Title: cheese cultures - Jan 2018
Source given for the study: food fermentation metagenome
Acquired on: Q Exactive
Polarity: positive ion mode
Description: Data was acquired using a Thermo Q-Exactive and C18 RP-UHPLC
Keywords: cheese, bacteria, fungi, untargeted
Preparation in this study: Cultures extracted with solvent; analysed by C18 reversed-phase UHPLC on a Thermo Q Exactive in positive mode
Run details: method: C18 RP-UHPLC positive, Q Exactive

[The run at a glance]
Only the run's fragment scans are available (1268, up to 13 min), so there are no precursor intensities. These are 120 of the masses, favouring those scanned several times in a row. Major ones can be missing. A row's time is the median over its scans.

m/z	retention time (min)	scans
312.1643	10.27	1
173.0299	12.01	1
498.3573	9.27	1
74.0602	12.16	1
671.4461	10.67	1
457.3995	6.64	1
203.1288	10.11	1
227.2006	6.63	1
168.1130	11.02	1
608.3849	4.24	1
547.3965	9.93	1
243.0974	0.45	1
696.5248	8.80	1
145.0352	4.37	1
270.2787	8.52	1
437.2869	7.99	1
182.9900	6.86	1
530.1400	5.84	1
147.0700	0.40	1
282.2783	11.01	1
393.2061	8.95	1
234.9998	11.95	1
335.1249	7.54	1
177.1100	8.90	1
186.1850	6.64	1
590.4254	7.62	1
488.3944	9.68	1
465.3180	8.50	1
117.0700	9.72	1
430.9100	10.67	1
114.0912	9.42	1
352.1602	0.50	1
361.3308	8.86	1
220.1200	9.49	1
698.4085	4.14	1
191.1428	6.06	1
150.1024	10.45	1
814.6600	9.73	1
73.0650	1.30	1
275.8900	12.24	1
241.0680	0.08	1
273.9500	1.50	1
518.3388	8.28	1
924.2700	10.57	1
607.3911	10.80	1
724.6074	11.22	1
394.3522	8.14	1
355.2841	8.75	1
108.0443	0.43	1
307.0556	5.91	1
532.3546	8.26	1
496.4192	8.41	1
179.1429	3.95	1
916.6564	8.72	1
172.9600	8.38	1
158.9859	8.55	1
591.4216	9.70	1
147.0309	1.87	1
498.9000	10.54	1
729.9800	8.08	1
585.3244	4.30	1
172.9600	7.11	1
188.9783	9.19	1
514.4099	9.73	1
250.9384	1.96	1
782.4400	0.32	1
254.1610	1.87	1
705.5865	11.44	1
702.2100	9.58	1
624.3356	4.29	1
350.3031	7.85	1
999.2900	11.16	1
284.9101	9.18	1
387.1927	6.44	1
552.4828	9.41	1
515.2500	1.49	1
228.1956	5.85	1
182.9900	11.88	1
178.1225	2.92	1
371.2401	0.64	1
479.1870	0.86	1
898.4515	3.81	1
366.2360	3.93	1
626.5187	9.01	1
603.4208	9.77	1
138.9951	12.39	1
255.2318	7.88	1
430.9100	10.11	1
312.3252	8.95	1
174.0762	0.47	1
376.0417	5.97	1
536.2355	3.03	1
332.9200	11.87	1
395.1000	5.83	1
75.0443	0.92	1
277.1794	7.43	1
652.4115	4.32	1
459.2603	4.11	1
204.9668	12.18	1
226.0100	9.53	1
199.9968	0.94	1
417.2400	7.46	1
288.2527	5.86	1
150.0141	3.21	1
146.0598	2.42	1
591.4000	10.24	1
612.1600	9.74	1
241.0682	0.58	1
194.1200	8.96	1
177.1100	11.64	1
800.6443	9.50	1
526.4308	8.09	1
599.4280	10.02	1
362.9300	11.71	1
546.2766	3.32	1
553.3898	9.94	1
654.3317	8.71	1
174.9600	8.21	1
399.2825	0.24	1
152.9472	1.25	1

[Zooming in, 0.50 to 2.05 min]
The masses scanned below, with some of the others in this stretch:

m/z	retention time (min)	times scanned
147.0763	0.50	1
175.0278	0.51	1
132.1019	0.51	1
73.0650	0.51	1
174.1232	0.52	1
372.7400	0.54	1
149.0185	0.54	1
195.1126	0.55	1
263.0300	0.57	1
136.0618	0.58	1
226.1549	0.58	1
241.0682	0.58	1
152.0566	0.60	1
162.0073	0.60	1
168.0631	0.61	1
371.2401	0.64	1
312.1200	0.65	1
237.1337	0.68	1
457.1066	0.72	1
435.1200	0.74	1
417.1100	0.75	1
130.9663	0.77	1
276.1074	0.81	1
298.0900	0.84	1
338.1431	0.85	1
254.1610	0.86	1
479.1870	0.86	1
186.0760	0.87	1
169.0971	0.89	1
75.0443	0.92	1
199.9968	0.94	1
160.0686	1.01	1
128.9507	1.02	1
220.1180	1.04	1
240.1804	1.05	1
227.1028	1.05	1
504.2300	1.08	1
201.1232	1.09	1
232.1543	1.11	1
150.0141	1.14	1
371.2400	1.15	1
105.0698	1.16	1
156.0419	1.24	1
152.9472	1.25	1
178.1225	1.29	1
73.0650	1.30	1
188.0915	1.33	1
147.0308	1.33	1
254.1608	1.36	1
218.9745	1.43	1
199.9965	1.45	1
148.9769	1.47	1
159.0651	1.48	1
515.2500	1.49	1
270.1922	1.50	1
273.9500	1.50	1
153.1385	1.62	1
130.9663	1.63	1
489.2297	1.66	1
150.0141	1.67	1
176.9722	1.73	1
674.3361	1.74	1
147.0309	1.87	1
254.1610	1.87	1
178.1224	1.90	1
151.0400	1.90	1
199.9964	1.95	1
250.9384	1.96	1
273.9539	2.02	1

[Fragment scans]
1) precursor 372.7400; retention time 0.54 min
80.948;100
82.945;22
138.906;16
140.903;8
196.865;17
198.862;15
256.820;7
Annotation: Likely inorganic or metal-containing ion. Confidence 0.80.

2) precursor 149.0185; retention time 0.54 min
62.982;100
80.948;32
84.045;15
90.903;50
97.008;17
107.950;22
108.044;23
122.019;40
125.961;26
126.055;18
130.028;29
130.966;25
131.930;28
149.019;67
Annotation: Likely inorganic or metal-containing ion. Confidence 0.80.

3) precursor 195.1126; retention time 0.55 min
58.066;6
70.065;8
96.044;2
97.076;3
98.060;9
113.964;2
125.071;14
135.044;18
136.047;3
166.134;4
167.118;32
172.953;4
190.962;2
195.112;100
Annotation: Assigned product ions: 167.118 C9H15N2O+, 135.044 C8H7O2+, 125.071 C6H9N2O+. Composition C10H15N2O2+; not identified further. Confidence 0.99.
Chance of each structure for C10H14N2O2 [M+H]+:
0.28 O=C1C2CCCN2C(=O)C2CCCN12
0.10 C=CCC1NC(=O)C2CCCN2C1=O
0.62 something else

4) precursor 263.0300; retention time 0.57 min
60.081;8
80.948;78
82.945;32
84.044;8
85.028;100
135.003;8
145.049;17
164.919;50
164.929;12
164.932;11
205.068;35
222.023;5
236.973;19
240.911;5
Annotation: Fragments with one fitting formula: 85.028 C4H5O2+, 60.081 C3H10N+. No formula scored well. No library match.

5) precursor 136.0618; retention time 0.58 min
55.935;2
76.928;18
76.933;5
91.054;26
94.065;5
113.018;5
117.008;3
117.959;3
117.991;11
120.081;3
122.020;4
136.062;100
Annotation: Tentative composition C5H6N5+.

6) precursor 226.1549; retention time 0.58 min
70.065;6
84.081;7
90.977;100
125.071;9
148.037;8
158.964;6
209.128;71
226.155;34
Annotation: Mass differences fit NH3 to 209.128. Composition C11H20N3O2+; not identified further. A better scan would help confirm this.

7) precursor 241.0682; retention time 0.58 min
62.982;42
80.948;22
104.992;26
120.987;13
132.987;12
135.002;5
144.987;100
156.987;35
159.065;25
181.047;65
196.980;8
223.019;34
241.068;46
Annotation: Mass differences fit C2H4O2 to 181.047. Fragment formulas: 181.047 C7H10NaO4+, 159.065 C7H11O4+. Composition C9H14NaO6+; not identified further. Some main peaks are unassigned, so the spectrum may be mixed.

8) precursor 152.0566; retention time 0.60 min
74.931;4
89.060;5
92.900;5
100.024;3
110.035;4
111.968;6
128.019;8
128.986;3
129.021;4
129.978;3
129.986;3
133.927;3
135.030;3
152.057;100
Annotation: Mass differences fit NH3 to 135.030. Fragment formulas: 135.030 C5H3N4O+, 110.035 C4H4N3O+. Tentative composition C5H6N5O+.

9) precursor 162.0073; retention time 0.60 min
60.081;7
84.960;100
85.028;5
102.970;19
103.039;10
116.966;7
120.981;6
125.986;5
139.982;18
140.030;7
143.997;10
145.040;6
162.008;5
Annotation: Likely inorganic or metal-containing ion. Confidence 0.80.

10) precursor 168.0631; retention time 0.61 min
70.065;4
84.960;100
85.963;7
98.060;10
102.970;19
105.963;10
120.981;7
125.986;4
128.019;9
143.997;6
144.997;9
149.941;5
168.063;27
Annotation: Likely inorganic or metal-containing ion. Confidence 0.80.

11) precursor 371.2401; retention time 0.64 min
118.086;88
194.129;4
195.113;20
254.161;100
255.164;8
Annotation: Fragments with one fitting formula: 118.086 C5H12NO2+. No formula scored well. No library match.

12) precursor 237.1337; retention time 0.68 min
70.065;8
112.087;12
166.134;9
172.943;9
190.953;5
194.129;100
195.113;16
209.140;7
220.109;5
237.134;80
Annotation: Mass differences fit HNCO to 194.129. Tentative composition C11H17N4O2+. Confidence 0.81.

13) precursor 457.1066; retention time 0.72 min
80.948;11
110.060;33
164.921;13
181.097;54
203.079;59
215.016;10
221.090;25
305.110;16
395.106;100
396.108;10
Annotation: Formula candidates: C22H21N2O7S+ 0.54. The first would be C22H20N2O7S as [M+H]+. Assuming C22H21N2O7S+: assigned ions: 395.106 C21H19N2O4S+, 305.110 C19H17N2S+, 215.016 C12H7O2S+, 181.097 C9H13N2O2+, 110.060 C6H8NO+. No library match.

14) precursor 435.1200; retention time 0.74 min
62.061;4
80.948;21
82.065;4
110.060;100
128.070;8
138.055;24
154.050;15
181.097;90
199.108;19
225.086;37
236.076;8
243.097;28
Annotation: Fragments with one fitting formula: 154.050 C7H8NO3+, 138.055 C7H8NO2+, 110.060 C6H8NO+. No formula scored well. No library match.

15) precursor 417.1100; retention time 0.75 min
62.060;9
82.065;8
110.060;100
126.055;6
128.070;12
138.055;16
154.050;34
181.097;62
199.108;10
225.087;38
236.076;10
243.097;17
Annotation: Fragments with one fitting formula: 154.050 C7H8NO3+, 138.055 C7H8NO2+, 128.070 C6H10NO2+, 110.060 C6H8NO+, 62.060 C2H8NO+. No formula scored well. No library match.

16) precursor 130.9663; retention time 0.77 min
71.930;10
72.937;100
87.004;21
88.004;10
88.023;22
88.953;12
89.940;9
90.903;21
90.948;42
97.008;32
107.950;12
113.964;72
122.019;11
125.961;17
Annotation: Probably not a sample metabolite as such: iron adduct ion, FeC2H5NO2+. Confidence 0.97.

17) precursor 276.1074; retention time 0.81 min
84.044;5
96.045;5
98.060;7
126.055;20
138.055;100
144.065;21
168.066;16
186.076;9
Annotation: Fragments: 186.076 C8H12NO4+, 168.066 C8H10NO3+, 144.065 C6H10NO3+, 138.055 C7H8NO2+, 126.055 C6H8NO2+, 98.060 C5H8NO+. Composition C11H18NO7+; not identified further. Confidence 1.00.

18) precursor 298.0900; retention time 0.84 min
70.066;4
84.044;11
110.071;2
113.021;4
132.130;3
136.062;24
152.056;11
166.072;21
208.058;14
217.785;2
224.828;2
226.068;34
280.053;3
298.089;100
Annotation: Ion C11H17NNaO7+, likely [M+Na]+ of C11H17NO7; structure open. Confidence 0.81.
Chance of each structure for C11H17NO7 [M+Na]+:
0.25 CC(O)=NC1C2OCC(O2)C(O)C1OC(C)C(=O)O
0.10 CC(=O)NC1C2COC(O2)C(O)C1OC(C)C(=O)O
0.05 C=CC(=O)OC(C(C=O)NC(C)=O)C(O)C(O)CO
0.60 something else

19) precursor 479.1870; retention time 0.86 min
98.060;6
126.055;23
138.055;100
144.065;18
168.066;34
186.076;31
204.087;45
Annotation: Assigned product ions: 204.087 C8H14NO5+, 168.066 C8H10NO3+, 138.055 C7H8NO2+. Likely (NAG)(NAM)-None, CC(=O)NC1C(OC2C(CO)OC(O)C(NC(C)=O)C2OC(C)C(=O)O)OC(CO)C(O)C1O or a close isomer (C19H32N2O13, [M+H-H2O]+). Confidence 0.82. Likely class: Organooxygen compounds.
Chance of each structure:
0.48 (NAG)(NAM)-None, CC(=O)NC1C(OC2C(CO)OC(O)C(NC(C)=O)C2OC(C)C(=O)O)OC(CO)C(O)C1O as [M+H-H2O]+
0.07 (NAG)(anNAM)-None, CC(=O)NC1C(OC2C3COC(O3)C(NC(C)=O)C2OC(C)C(=O)O)OC(CO)C(O)C1O as [M+H]+
0.07 beta-MurNAc-(1->4)-GlcpNAc, CC(=O)NC1C(O)OC(CO)C(OC2OC(CO)C(O)C(OC(C)C(=O)O)C2NC(C)=O)C1O as [M+H-H2O]+
0.03 CC(=O)NC1C(OC(=O)C(C)OC2C(O)C(CO)OC(O)C2NC(C)=O)OC(CO)C(O)C1O as [M+H-H2O]+
0.35 something else

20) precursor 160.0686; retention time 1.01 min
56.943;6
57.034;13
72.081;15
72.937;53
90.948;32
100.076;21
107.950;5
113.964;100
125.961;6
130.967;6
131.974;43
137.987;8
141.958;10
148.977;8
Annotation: Likely inorganic or metal-containing ion. Confidence 0.80.

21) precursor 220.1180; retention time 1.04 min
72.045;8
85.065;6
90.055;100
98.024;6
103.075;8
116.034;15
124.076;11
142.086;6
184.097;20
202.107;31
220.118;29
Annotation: Assigned product ions: 202.107 C9H16NO4+, 184.097 C9H14NO3+, 90.055 C3H8NO2+. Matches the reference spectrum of pantothenic acid. Formula C9H17NO5, ion [M+H]+, structure CC(C)(CO)C(O)C(=O)NCCC(=O)O.

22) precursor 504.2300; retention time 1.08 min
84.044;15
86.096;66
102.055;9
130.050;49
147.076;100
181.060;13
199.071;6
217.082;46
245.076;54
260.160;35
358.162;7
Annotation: Fragments: 245.076 C9H13N2O6+, 147.076 C5H11N2O3+, 130.050 C5H8NO3+, 86.096 C5H12N+. Ion C20H34N5O10+, likely [M+H]+ of C20H33N5O10; structure open. Confidence 1.00.
Chance of each structure for C20H33N5O10 [M+H]+:
0.11 CC(C)CC(NC(=O)C(CCC(=O)O)NC(=O)C(N)CC(=O)O)C(=O)NC(CCC(N)=O)C(=O)O (in silico)
0.03 CCC(C)C(NC(=O)C(CCC(=O)O)NC(=O)C(N)CC(=O)O)C(=O)NC(CCC(N)=O)C(=O)O (in silico)
0.86 something else

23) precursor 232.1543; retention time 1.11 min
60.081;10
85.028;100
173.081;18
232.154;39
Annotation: Losses: C3H9N (trimethylamine) to 173.081. Diagnostic: 85.028 acylcarnitine marker. CAR 4:0, C11H22NO4, [M]+ (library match).

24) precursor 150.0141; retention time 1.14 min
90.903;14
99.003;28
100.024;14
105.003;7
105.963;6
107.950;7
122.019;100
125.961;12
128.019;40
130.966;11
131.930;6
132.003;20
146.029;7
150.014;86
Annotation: Mass differences fit H2O to 132.003, CO to 122.019. No formula scored well. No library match.

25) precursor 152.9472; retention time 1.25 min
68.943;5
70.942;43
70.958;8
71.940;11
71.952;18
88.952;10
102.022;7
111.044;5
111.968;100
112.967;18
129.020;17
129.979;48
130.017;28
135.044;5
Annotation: Likely inorganic or metal-containing ion. Confidence 0.80.

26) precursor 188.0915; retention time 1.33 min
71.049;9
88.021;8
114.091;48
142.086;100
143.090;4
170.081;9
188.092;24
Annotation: Peaks explained: 170.081 C8H12NO3+, 142.086 C7H12NO2+, 114.091 C6H12NO+, 71.049 C4H7O+. Ion C8H14NO4+, likely [M+H]+ of C8H13NO4; structure open. Confidence 0.85.

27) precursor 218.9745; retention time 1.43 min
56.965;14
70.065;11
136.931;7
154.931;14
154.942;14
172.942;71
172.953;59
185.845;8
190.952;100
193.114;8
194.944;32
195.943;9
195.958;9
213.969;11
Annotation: Likely inorganic or metal-containing ion. Confidence 0.80.

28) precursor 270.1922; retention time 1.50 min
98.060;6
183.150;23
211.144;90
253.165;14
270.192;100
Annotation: Mass differences fit NH3 to 253.165. Assigned product ions: 253.165 C12H21N4O2+, 211.144 C11H19N2O2+, 183.150 C10H19N2O+, 98.060 C5H8NO+. [M+H]+ of C12H23N5O2; a weak lead is cyclo(L-Leu-Arg), CC(C)CC1NC(=O)C(CCCNC(=N)N)NC1=O or something close to it. Confidence 0.51.
Chance of each structure for C12H23N5O2 [M+H]+:
0.36 cyclo(L-Leu-Arg), CC(C)CC1NC(=O)C(CCCNC(=N)N)NC1=O
0.08 CCC(C)C1NC(=O)C(CCCNC(=N)N)NC1=O (in silico)
0.56 something else

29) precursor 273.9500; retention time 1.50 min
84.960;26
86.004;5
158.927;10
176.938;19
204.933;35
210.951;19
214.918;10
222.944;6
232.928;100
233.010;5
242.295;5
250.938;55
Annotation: Likely inorganic or metal-containing ion. Confidence 0.80.

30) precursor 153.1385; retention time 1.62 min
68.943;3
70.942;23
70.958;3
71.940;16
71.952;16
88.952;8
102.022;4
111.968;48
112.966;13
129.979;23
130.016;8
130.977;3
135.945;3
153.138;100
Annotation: Tentative composition C9H17N2+. Another ion of the same compound would help confirm this. Some main peaks are unassigned, so the spectrum may be mixed.

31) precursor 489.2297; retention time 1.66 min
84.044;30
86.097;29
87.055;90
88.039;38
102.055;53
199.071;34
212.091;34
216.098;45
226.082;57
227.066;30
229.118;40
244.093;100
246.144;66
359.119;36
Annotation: Assigned product ions: 246.144 C10H20N3O4+, 244.093 C9H14N3O5+, 87.055 C3H7N2O+. Ion C19H33N6O9+, likely [M+H]+ of C19H32N6O9; structure open. Confidence 0.98.
Chance of each structure for C19H32N6O9 [M+H]+:
0.10 CCC(C)C(NC(=O)C(CC(N)=O)NC(=O)C(CCC(=O)O)NC(=O)C(N)CC(N)=O)C(=O)O
0.08 CC(C)CC(NC(=O)C(CC(N)=O)NC(=O)C(CCC(=O)O)NC(=O)C(N)CC(N)=O)C(=O)O (in silico)
0.82 something else

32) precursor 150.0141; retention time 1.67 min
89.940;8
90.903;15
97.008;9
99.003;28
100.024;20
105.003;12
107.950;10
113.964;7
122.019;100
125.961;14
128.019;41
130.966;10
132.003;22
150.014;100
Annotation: Mass differences fit H2O to 132.003, CO to 122.019. No formula scored well. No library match.

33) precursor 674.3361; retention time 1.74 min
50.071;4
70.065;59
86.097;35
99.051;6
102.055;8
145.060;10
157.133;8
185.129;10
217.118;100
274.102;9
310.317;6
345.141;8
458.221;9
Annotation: Fragments with one fitting formula: 157.133 C8H17N2O+, 145.060 C5H9N2O3+, 102.055 C4H8NO2+, 86.097 C5H12N+, 70.065 C4H8N+. No formula scored well. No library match.

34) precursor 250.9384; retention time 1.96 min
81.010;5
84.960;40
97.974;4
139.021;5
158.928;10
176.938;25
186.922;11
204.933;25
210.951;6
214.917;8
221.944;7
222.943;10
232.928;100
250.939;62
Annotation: Likely inorganic or metal-containing ion. Confidence 0.80.

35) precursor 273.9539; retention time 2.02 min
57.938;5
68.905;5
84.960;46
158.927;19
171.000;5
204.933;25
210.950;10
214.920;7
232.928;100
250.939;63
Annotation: Likely inorganic or metal-containing ion. Confidence 0.80.

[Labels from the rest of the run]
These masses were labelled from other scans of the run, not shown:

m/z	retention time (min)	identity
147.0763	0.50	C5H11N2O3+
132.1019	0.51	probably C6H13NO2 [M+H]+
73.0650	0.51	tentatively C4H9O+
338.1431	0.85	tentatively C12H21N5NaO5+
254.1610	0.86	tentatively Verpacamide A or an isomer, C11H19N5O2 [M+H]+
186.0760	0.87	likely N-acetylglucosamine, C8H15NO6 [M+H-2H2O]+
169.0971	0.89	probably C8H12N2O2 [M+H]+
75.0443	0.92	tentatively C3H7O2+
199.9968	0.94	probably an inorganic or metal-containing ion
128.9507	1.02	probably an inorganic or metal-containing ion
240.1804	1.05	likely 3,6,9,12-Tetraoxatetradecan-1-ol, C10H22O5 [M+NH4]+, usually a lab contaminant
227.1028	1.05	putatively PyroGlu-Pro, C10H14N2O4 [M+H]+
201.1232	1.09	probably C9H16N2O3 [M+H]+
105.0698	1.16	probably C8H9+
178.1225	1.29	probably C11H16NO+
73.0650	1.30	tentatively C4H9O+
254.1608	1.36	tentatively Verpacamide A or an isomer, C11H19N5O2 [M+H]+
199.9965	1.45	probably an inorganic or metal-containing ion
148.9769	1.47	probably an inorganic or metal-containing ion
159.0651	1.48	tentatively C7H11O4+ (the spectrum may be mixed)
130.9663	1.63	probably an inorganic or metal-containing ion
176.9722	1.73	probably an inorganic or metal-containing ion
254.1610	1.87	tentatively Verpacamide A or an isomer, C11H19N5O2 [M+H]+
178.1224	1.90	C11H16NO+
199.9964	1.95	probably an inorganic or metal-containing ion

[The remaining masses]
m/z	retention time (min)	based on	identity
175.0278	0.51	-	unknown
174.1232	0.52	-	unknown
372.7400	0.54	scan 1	probably an inorganic or metal-containing ion
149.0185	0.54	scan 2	probably an inorganic or metal-containing ion
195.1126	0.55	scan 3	C10H15N2O2+
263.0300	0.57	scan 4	unknown
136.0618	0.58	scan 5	tentatively C5H6N5+
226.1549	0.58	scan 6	probably C11H20N3O2+
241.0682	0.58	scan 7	probably C9H14NaO6+ (the spectrum may be mixed)
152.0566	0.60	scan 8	tentatively C5H6N5O+
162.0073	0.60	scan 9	probably an inorganic or metal-containing ion
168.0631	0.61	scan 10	probably an inorganic or metal-containing ion
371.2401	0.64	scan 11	unknown
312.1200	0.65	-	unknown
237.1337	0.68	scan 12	tentatively C11H17N4O2+
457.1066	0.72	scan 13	unknown
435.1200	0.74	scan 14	unknown
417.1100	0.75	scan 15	unknown
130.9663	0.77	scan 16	probably an iron adduct ion
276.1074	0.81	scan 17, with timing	probably [M+H]+ of the molecule that gives 298.0900 (C11H17NO7)
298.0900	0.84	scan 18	probably C11H17NO7 [M+Na]+
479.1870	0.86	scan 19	likely (NAG)(NAM)-None or an isomer, C19H32N2O13 [M+H-H2O]+
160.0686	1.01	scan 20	probably an inorganic or metal-containing ion
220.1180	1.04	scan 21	putatively pantothenic acid, C9H17NO5 [M+H]+
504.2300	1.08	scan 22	probably C20H33N5O10 [M+H]+
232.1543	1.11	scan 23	putatively CAR 4:0, C11H22NO4 [M]+
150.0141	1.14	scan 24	unknown
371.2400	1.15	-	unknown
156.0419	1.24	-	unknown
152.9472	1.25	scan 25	probably an inorganic or metal-containing ion
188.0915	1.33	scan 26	probably C8H13NO4 [M+H]+
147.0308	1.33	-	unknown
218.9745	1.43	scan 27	probably an inorganic or metal-containing ion
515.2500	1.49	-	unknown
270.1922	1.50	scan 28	tentatively cyclo(L-Leu-Arg) or an isomer, C12H23N5O2 [M+H]+
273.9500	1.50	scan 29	probably an inorganic or metal-containing ion
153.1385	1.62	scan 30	tentatively C9H17N2+ (the spectrum may be mixed)
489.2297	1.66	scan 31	probably C19H32N6O9 [M+H]+
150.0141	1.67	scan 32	unknown
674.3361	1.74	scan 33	unknown
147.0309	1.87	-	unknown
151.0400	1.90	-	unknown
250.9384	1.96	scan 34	probably an inorganic or metal-containing ion
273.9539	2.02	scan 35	probably an inorganic or metal-containing ion

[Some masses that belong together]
- At 0.84 min, 2 masses probably come from one molecule, C11H17NO7: 298.0900 [M+Na]+ and 276.1074 [M+H]+.